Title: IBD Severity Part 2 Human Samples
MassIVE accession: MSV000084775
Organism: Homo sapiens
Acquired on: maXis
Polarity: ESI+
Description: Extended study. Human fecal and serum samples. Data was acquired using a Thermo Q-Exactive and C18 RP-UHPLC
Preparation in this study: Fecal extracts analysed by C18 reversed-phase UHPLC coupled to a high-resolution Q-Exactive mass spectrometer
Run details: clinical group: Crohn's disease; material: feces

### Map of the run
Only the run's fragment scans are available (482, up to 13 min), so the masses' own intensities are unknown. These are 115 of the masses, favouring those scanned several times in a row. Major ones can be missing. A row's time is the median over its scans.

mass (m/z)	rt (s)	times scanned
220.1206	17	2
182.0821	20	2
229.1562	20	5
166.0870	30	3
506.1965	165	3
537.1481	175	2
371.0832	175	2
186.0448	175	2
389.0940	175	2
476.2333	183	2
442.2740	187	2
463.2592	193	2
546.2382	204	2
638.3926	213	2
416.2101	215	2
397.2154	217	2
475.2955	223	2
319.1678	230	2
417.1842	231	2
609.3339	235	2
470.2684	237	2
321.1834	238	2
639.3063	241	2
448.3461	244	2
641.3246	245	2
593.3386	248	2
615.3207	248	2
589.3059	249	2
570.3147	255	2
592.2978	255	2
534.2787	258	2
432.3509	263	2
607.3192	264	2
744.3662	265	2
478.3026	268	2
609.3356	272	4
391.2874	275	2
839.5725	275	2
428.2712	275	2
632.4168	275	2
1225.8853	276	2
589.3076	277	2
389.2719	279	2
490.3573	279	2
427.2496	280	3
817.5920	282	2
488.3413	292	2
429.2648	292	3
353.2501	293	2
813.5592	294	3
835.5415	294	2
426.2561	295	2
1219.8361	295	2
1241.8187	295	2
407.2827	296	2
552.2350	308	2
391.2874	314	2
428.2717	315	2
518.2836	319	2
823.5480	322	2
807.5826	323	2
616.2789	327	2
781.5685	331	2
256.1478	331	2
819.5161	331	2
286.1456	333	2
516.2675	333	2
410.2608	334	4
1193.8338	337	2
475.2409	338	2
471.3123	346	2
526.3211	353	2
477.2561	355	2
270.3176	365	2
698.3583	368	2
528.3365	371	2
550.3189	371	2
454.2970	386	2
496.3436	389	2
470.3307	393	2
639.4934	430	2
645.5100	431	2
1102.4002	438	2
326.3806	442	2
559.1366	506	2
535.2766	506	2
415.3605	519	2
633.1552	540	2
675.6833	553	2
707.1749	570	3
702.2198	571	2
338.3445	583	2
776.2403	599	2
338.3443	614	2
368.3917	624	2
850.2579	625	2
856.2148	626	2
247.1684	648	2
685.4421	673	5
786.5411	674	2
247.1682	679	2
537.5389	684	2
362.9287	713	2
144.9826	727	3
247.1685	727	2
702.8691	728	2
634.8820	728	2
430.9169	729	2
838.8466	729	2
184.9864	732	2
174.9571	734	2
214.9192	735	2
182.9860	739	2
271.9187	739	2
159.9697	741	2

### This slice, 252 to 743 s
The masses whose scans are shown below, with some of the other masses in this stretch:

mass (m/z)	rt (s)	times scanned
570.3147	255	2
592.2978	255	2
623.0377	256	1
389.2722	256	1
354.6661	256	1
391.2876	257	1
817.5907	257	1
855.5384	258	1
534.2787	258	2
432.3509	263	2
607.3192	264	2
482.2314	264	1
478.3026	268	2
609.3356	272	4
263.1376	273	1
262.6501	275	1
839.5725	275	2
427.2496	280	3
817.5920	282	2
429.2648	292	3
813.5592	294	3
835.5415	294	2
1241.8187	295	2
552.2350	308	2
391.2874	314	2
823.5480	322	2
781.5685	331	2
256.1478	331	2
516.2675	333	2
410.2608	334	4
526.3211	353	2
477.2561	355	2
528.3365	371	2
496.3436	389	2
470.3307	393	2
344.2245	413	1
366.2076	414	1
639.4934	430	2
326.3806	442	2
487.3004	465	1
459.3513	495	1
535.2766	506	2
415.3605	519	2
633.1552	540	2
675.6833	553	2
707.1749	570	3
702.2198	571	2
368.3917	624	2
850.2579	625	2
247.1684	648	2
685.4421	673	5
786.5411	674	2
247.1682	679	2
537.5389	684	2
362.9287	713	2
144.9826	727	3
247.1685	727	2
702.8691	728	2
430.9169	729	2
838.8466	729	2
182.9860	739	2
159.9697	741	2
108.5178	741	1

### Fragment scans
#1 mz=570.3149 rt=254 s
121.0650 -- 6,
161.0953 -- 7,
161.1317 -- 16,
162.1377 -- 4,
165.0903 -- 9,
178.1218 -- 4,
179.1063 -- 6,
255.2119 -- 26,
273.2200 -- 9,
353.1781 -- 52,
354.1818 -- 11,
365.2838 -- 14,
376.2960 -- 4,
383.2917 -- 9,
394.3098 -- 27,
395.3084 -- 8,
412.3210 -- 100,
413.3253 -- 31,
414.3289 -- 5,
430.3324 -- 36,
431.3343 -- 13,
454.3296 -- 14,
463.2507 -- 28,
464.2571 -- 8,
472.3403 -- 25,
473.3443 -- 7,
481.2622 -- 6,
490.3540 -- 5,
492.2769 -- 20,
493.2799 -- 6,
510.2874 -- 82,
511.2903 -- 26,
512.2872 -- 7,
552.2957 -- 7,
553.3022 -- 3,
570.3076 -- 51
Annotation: Likely formula C29H47NO8S ([M+H]+, ion C29H48NO8S+).

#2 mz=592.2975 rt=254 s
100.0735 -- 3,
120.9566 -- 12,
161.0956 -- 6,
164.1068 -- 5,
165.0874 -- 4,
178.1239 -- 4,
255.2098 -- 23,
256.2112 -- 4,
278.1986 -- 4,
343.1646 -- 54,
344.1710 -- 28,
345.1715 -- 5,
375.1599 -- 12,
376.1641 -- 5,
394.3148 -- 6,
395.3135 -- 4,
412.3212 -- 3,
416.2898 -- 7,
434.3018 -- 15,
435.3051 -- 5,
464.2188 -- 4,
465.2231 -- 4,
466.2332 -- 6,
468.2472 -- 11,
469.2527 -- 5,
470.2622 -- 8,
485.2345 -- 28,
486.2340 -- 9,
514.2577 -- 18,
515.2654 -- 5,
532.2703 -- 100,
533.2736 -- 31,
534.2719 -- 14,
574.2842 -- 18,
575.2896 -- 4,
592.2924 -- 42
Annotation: Appears at about the same time as scan 1, and the two masses fit one molecule, C29H47NO8S, as [M+H]+ there and [M+Na]+ here. The ion is then C29H47NNaO8S+.
Fragment ions: m/z 161.0956 C11H13O+ | m/z 164.1068 C10H14NO+ | m/z 255.2098 C19H27+ | m/z 344.1710 C13H30NO7S+ | m/z 375.1599 C21H27O4S+ | m/z 515.2654 C26H43O8S+ (C3H4NNa lost) | m/z 532.2703 C29H42NO6S+ | m/z 592.2924 C29H47NNaO8S+ precursor

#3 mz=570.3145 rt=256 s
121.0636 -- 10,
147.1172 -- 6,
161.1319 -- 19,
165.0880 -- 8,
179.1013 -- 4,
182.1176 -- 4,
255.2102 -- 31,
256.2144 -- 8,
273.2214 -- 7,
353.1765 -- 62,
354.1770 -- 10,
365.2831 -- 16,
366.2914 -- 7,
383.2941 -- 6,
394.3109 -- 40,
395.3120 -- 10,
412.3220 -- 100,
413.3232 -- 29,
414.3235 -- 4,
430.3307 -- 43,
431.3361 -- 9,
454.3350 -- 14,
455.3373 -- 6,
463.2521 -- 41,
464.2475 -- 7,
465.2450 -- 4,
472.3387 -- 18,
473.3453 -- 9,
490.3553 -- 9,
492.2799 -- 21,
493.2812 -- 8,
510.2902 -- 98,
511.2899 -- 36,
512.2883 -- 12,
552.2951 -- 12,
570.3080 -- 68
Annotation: Likely formula C29H47NO8S ([M+H]+, ion C29H48NO8S+).

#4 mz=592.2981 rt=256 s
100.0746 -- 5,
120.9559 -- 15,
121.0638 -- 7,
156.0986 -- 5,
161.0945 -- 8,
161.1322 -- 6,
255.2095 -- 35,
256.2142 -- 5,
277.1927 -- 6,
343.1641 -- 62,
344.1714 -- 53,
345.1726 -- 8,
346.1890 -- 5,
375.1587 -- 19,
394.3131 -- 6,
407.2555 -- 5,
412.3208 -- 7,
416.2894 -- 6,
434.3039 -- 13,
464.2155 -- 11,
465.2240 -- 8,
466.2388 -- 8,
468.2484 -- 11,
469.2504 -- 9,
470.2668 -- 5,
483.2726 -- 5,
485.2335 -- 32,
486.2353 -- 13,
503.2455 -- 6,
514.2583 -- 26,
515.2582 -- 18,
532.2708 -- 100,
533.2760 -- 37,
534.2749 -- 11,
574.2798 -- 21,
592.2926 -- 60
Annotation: Appears at about the same time as scan 1, and the two masses fit one molecule, C29H47NO8S, as [M+H]+ there and [M+Na]+ here. Without that clue: Losses from the precursor: H2O to 574.2798. Fragments with one fitting formula: 121.0638 C8H9O+.

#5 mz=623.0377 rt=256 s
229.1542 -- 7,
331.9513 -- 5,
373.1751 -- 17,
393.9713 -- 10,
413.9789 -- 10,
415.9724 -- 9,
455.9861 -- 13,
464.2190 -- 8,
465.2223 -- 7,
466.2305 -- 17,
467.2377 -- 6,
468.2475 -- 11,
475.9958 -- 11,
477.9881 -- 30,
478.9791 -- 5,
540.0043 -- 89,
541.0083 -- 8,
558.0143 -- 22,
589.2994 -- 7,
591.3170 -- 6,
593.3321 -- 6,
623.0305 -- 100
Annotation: Reads as inorganic or metal-containing ion. A better scan would help confirm this. Confidence 0.78.

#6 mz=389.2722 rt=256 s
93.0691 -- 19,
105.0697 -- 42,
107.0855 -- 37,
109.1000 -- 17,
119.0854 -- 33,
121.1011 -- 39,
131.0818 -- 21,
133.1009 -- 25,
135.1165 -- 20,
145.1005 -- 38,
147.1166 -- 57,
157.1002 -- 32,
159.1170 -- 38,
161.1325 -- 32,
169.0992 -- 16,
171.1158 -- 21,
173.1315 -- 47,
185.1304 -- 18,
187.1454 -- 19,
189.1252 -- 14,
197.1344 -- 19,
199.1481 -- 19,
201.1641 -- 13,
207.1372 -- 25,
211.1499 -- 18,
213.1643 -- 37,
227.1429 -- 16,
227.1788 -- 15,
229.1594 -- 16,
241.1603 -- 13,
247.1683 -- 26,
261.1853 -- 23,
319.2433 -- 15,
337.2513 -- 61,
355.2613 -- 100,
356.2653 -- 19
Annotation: Composition C24H37O4+; not identified further. Confidence 0.99. Likely class: Steroids and steroid derivatives.
Fragment ions: m/z 93.0691 C7H9+ | m/z 105.0697 C8H9+ | m/z 107.0855 C8H11+ | m/z 109.1000 C8H13+ | m/z 119.0854 C9H11+ | m/z 121.1011 C9H13+ | m/z 133.1009 C10H13+ | m/z 135.1165 C10H15+ | m/z 145.1005 C11H13+ | m/z 147.1166 C11H15+ | m/z 157.1002 C12H13+ | m/z 169.0992 C13H13+ | m/z 171.1158 C13H15+ | m/z 173.1315 C13H17+ | m/z 185.1304 C14H17+ | m/z 189.1252 C13H17O+ | m/z 207.1372 C13H19O2+ (C11H18O2 lost) | m/z 227.1788 C17H23+ (C7H14O4 lost) | m/z 247.1683 C16H23O2+ (C8H14O2 lost)

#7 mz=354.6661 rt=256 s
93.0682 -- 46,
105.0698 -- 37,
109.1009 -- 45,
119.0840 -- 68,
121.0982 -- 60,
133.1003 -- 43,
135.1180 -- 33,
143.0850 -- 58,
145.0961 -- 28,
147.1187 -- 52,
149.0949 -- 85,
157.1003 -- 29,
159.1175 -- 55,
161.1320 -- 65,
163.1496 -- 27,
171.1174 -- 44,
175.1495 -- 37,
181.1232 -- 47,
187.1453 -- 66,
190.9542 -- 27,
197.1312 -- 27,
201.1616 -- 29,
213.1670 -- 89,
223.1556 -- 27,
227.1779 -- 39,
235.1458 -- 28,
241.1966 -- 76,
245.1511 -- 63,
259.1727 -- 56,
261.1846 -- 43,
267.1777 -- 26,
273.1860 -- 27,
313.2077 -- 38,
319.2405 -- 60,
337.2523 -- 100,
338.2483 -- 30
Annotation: Fragments with one fitting formula: 149.0949 C10H13O+, 145.0961 C6H13N2O2+, 143.0850 C11H11+, 133.1003 C10H13+, 109.1009 C8H13+, 105.0698 C8H9+.

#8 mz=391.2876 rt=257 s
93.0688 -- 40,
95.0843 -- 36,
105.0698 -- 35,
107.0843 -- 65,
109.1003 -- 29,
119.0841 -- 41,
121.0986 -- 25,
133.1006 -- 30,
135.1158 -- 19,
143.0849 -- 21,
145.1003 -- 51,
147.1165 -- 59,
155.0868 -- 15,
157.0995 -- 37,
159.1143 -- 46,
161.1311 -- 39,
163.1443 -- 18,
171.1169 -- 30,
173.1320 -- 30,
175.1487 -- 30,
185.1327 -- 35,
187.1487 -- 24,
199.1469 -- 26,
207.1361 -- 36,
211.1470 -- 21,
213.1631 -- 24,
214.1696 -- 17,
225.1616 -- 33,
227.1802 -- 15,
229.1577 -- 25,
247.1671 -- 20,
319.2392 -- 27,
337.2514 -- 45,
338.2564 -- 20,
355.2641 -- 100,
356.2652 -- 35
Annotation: Composition C24H39O4+; not identified further. Confidence 1.00. Likely class: Steroids and steroid derivatives.
Fragment ions: m/z 93.0688 C7H9+ | m/z 95.0843 C7H11+ | m/z 105.0698 C8H9+ | m/z 107.0843 C8H11+ | m/z 109.1003 C8H13+ | m/z 119.0841 C9H11+ | m/z 133.1006 C10H13+ | m/z 135.1158 C10H15+ | m/z 143.0849 C11H11+ | m/z 145.1003 C11H13+ | m/z 147.1165 C11H15+ | m/z 157.0995 C12H13+ | m/z 161.1311 C12H17+ | m/z 173.1320 C13H17+ | m/z 199.1469 C15H19+ (C9H20O4 lost) | m/z 207.1361 C13H19O2+ (C11H20O2 lost) | m/z 211.1470 C16H19+ | m/z 213.1631 C16H21+ (C8H18O4 lost) | m/z 214.1696 C16H22+• | m/z 229.1577 C16H21O+ (C8H18O3 lost) | m/z 247.1671 C16H23O2+ (C8H16O2 lost) | m/z 319.2392 C24H31+ | m/z 337.2514 C24H33O+ (3 H2O lost)

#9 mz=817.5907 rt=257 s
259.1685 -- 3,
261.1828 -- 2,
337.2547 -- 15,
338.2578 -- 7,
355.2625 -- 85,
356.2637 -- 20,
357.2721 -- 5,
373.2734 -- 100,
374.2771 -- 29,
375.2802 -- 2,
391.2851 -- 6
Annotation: Composition C48H81O10+; not identified further.

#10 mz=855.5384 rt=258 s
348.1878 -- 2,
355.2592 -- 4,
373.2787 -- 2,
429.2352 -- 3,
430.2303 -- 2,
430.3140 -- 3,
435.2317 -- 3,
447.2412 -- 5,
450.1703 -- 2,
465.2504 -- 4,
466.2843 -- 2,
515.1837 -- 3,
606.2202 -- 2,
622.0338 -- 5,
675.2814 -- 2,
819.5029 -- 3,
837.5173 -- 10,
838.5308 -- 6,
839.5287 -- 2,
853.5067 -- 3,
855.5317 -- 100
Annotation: Losses from the precursor: H2O to 837.5173, 2 H2O to 819.5029.

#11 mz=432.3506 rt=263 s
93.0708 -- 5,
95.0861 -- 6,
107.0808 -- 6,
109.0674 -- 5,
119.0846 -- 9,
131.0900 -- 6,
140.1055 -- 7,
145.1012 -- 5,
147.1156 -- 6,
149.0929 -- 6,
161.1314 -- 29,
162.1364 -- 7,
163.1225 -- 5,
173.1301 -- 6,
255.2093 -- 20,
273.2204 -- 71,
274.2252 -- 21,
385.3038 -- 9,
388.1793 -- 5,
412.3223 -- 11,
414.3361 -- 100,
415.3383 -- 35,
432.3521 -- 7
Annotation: Composition C27H46NO3+; not identified further. A better scan would help confirm this.

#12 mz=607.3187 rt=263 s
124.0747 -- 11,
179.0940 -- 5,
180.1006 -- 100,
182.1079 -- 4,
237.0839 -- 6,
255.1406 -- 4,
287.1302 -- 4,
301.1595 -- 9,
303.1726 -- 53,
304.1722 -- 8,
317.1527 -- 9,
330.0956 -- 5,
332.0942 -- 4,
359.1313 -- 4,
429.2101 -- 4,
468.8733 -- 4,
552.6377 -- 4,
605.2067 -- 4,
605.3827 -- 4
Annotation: Ion formula probably C33H43N4O7+. Confidence 0.72.
Fragment ions: m/z 124.0747 C7H10NO+ | m/z 180.1006 C10H14NO2+ | m/z 303.1726 C22H23O+ | m/z 317.1527 C22H21O2+ | m/z 330.0956 C17H16NO6+ | m/z 359.1313 C17H19N4O5+ | m/z 429.2101 C22H29N4O5+ (C11H14O2 lost)

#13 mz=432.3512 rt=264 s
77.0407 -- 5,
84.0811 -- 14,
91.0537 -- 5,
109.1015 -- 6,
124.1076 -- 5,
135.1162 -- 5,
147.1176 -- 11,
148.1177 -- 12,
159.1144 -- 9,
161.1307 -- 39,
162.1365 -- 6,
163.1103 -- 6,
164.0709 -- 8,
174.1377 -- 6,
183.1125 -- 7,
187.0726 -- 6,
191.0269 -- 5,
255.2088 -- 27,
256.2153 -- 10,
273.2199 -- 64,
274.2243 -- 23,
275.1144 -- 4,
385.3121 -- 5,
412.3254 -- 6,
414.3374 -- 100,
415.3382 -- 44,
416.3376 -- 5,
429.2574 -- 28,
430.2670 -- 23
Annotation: Composition C27H46NO3+; not identified further. A better scan would help confirm this.

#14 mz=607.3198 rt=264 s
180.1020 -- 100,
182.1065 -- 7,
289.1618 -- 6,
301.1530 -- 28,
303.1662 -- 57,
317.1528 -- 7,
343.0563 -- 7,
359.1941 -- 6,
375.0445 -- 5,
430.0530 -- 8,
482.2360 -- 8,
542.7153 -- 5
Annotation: Likely formula C33H42N4O7 ([M+H]+, ion C33H43N4O7+).

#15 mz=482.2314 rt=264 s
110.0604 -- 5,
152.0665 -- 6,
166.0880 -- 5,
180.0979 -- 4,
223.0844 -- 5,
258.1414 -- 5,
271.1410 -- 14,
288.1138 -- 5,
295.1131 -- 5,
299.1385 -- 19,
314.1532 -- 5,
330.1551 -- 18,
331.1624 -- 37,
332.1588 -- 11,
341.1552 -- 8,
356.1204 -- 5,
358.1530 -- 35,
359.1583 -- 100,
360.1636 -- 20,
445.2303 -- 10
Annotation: Likely formula C26H31N3O6 ([M+H]+, ion C26H32N3O6+). Confidence 0.76. Likely class: Tetrapyrroles and derivatives.
Fragment ions: m/z 223.0844 C14H11N2O+ | m/z 299.1385 C20H17N3+• | m/z 330.1551 C18H22N2O4+• | m/z 331.1624 C18H23N2O4+ (C8H9NO2 lost) | m/z 332.1588 C17H22N3O4+ (C9H10O2 lost) | m/z 356.1204 C18H18N3O5+ (C8H14O lost) | m/z 358.1530 C24H22O3+• | m/z 359.1583 C19H23N2O5+ (C7H9NO lost)

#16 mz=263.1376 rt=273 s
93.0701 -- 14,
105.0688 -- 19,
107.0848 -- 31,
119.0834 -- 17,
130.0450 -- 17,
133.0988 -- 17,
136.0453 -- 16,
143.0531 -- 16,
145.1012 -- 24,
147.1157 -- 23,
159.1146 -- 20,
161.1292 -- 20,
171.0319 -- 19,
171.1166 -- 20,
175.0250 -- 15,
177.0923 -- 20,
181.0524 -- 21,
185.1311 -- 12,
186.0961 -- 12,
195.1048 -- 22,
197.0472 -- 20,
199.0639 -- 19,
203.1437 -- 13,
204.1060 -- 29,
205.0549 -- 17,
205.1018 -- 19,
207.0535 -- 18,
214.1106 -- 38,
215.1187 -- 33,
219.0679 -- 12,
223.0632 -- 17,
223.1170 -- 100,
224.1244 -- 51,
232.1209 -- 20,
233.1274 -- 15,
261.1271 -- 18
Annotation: Fragments with one fitting formula: 147.1157 C11H15+, 107.0848 C8H11+, 105.0688 C8H9+.

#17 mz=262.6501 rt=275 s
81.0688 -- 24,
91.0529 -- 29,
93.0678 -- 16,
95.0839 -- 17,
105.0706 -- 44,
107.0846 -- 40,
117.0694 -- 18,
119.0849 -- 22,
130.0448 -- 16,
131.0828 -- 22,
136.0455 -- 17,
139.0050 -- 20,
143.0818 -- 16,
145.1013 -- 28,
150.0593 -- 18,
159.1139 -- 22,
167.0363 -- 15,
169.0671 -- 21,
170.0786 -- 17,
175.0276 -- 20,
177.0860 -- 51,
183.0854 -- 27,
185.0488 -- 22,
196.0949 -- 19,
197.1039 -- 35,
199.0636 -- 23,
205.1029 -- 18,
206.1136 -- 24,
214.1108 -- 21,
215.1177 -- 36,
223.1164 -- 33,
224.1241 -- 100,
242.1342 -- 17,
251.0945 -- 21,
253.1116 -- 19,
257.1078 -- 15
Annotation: Unassigned.

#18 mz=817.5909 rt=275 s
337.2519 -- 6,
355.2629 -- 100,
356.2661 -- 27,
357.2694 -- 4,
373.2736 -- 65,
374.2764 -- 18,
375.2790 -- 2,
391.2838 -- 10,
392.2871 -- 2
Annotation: Composition C48H81O10+; not identified further. A better scan would help confirm this.

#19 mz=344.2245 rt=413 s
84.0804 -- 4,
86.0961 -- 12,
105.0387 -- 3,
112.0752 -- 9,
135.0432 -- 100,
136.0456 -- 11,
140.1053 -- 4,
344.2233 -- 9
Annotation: Neutral formula C21H29NO3 ([M+H]+); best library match Piperolein B, SMILES O=C(CCCCCCC=Cc1ccc2c(c1)OCO2)N1CCCCC1. No standard was run, so an isomer is possible. Class: Benzodioxoles.
Fragment ions: m/z 84.0804 C5H10N+ tetrahydropyridinium (piperidine type) | m/z 86.0961 C5H12N+ (*N1CCCCC1) | m/z 112.0752 C6H10NO+ (*C(=O)N1CCCCC1) | m/z 135.0432 C8H7O2+ | m/z 140.1053 C8H14NO+ (*CCC(=O)N1CCCCC1) | m/z 344.2233 C21H30NO3+ precursor

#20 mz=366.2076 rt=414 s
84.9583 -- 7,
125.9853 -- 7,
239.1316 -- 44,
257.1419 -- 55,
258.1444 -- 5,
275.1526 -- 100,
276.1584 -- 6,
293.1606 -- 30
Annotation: Appears at about the same time as scan 19, and together they fit one molecule, C21H29NO3, as [M+H]+ there and [M+Na]+ here. That would make the ion C21H29NNaO3+.

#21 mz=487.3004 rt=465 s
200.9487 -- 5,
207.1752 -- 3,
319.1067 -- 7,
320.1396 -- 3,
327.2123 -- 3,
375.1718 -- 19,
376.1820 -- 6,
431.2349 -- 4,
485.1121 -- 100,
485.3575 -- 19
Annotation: Ion formula probably C29H44O4P+. A better scan would help confirm this.

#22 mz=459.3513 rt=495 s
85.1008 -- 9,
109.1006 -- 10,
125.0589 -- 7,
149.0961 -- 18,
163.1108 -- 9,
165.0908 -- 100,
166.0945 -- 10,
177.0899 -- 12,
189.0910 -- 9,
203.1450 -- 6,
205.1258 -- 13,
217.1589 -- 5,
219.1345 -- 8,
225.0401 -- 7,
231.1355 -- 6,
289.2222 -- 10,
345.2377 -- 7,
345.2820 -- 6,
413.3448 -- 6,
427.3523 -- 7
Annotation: Fragments with one fitting formula: 163.1108 C11H15O+, 125.0589 C7H9O2+, 109.1006 C8H13+, 85.1008 C6H13+.

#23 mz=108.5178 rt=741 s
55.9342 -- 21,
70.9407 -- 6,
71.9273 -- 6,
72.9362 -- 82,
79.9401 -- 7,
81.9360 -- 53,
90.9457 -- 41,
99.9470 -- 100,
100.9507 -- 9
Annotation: Reads as inorganic or metal-containing ion. Confidence 0.80.

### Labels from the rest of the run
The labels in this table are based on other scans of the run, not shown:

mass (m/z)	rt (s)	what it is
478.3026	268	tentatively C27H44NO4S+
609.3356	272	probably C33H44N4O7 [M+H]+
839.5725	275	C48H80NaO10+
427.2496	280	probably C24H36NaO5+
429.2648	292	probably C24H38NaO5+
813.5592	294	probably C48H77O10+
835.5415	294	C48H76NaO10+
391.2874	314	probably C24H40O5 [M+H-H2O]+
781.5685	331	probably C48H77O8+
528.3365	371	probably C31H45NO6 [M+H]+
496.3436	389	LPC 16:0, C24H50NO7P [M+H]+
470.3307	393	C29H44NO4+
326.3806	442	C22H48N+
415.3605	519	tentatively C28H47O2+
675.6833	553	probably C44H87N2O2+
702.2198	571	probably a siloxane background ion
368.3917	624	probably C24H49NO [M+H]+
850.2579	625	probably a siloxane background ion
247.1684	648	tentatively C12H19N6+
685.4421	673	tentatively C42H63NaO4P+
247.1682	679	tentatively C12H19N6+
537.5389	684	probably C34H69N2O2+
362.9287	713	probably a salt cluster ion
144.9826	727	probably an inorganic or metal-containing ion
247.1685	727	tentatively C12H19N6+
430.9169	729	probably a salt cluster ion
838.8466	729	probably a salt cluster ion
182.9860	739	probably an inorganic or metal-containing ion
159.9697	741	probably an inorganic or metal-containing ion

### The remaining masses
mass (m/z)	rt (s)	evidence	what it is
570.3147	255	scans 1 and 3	probably C29H47NO8S [M+H]+
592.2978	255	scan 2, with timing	probably [M+Na]+ of the molecule that gives 570.3147 (C29H47NO8S)
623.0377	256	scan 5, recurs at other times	probably an inorganic or metal-containing ion (perhaps background, or a peak's tail)
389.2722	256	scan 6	C24H37O4+
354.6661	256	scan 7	unknown
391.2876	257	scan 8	C24H39O4+
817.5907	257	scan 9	probably C48H81O10+
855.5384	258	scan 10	unknown
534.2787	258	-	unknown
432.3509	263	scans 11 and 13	probably C27H46NO3+
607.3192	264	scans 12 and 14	probably C33H42N4O7 [M+H]+
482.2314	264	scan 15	probably C26H31N3O6 [M+H]+
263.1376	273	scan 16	unknown
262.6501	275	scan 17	unknown
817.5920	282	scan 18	probably C48H81O10+
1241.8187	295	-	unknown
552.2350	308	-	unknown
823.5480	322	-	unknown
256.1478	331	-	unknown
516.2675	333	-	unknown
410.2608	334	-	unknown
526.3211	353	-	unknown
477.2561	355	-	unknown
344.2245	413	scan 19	putatively Piperolein B, C21H29NO3 [M+H]+
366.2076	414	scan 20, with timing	probably [M+Na]+ of the molecule that gives 344.2245 (putatively Piperolein B)
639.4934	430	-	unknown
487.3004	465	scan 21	tentatively C29H44O4P+
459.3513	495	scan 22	unknown
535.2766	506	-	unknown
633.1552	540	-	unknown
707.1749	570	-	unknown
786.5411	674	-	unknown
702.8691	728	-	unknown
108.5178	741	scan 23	probably an inorganic or metal-containing ion

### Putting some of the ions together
- At 255 s, 2 masses probably come from one molecule, C29H47NO8S: 570.3147 [M+H]+ and 592.2978 [M+Na]+.
- At 413 s, 2 masses probably come from one molecule, putatively Piperolein B (C21H29NO3): 344.2245 [M+H]+ and 366.2076 [M+Na]+.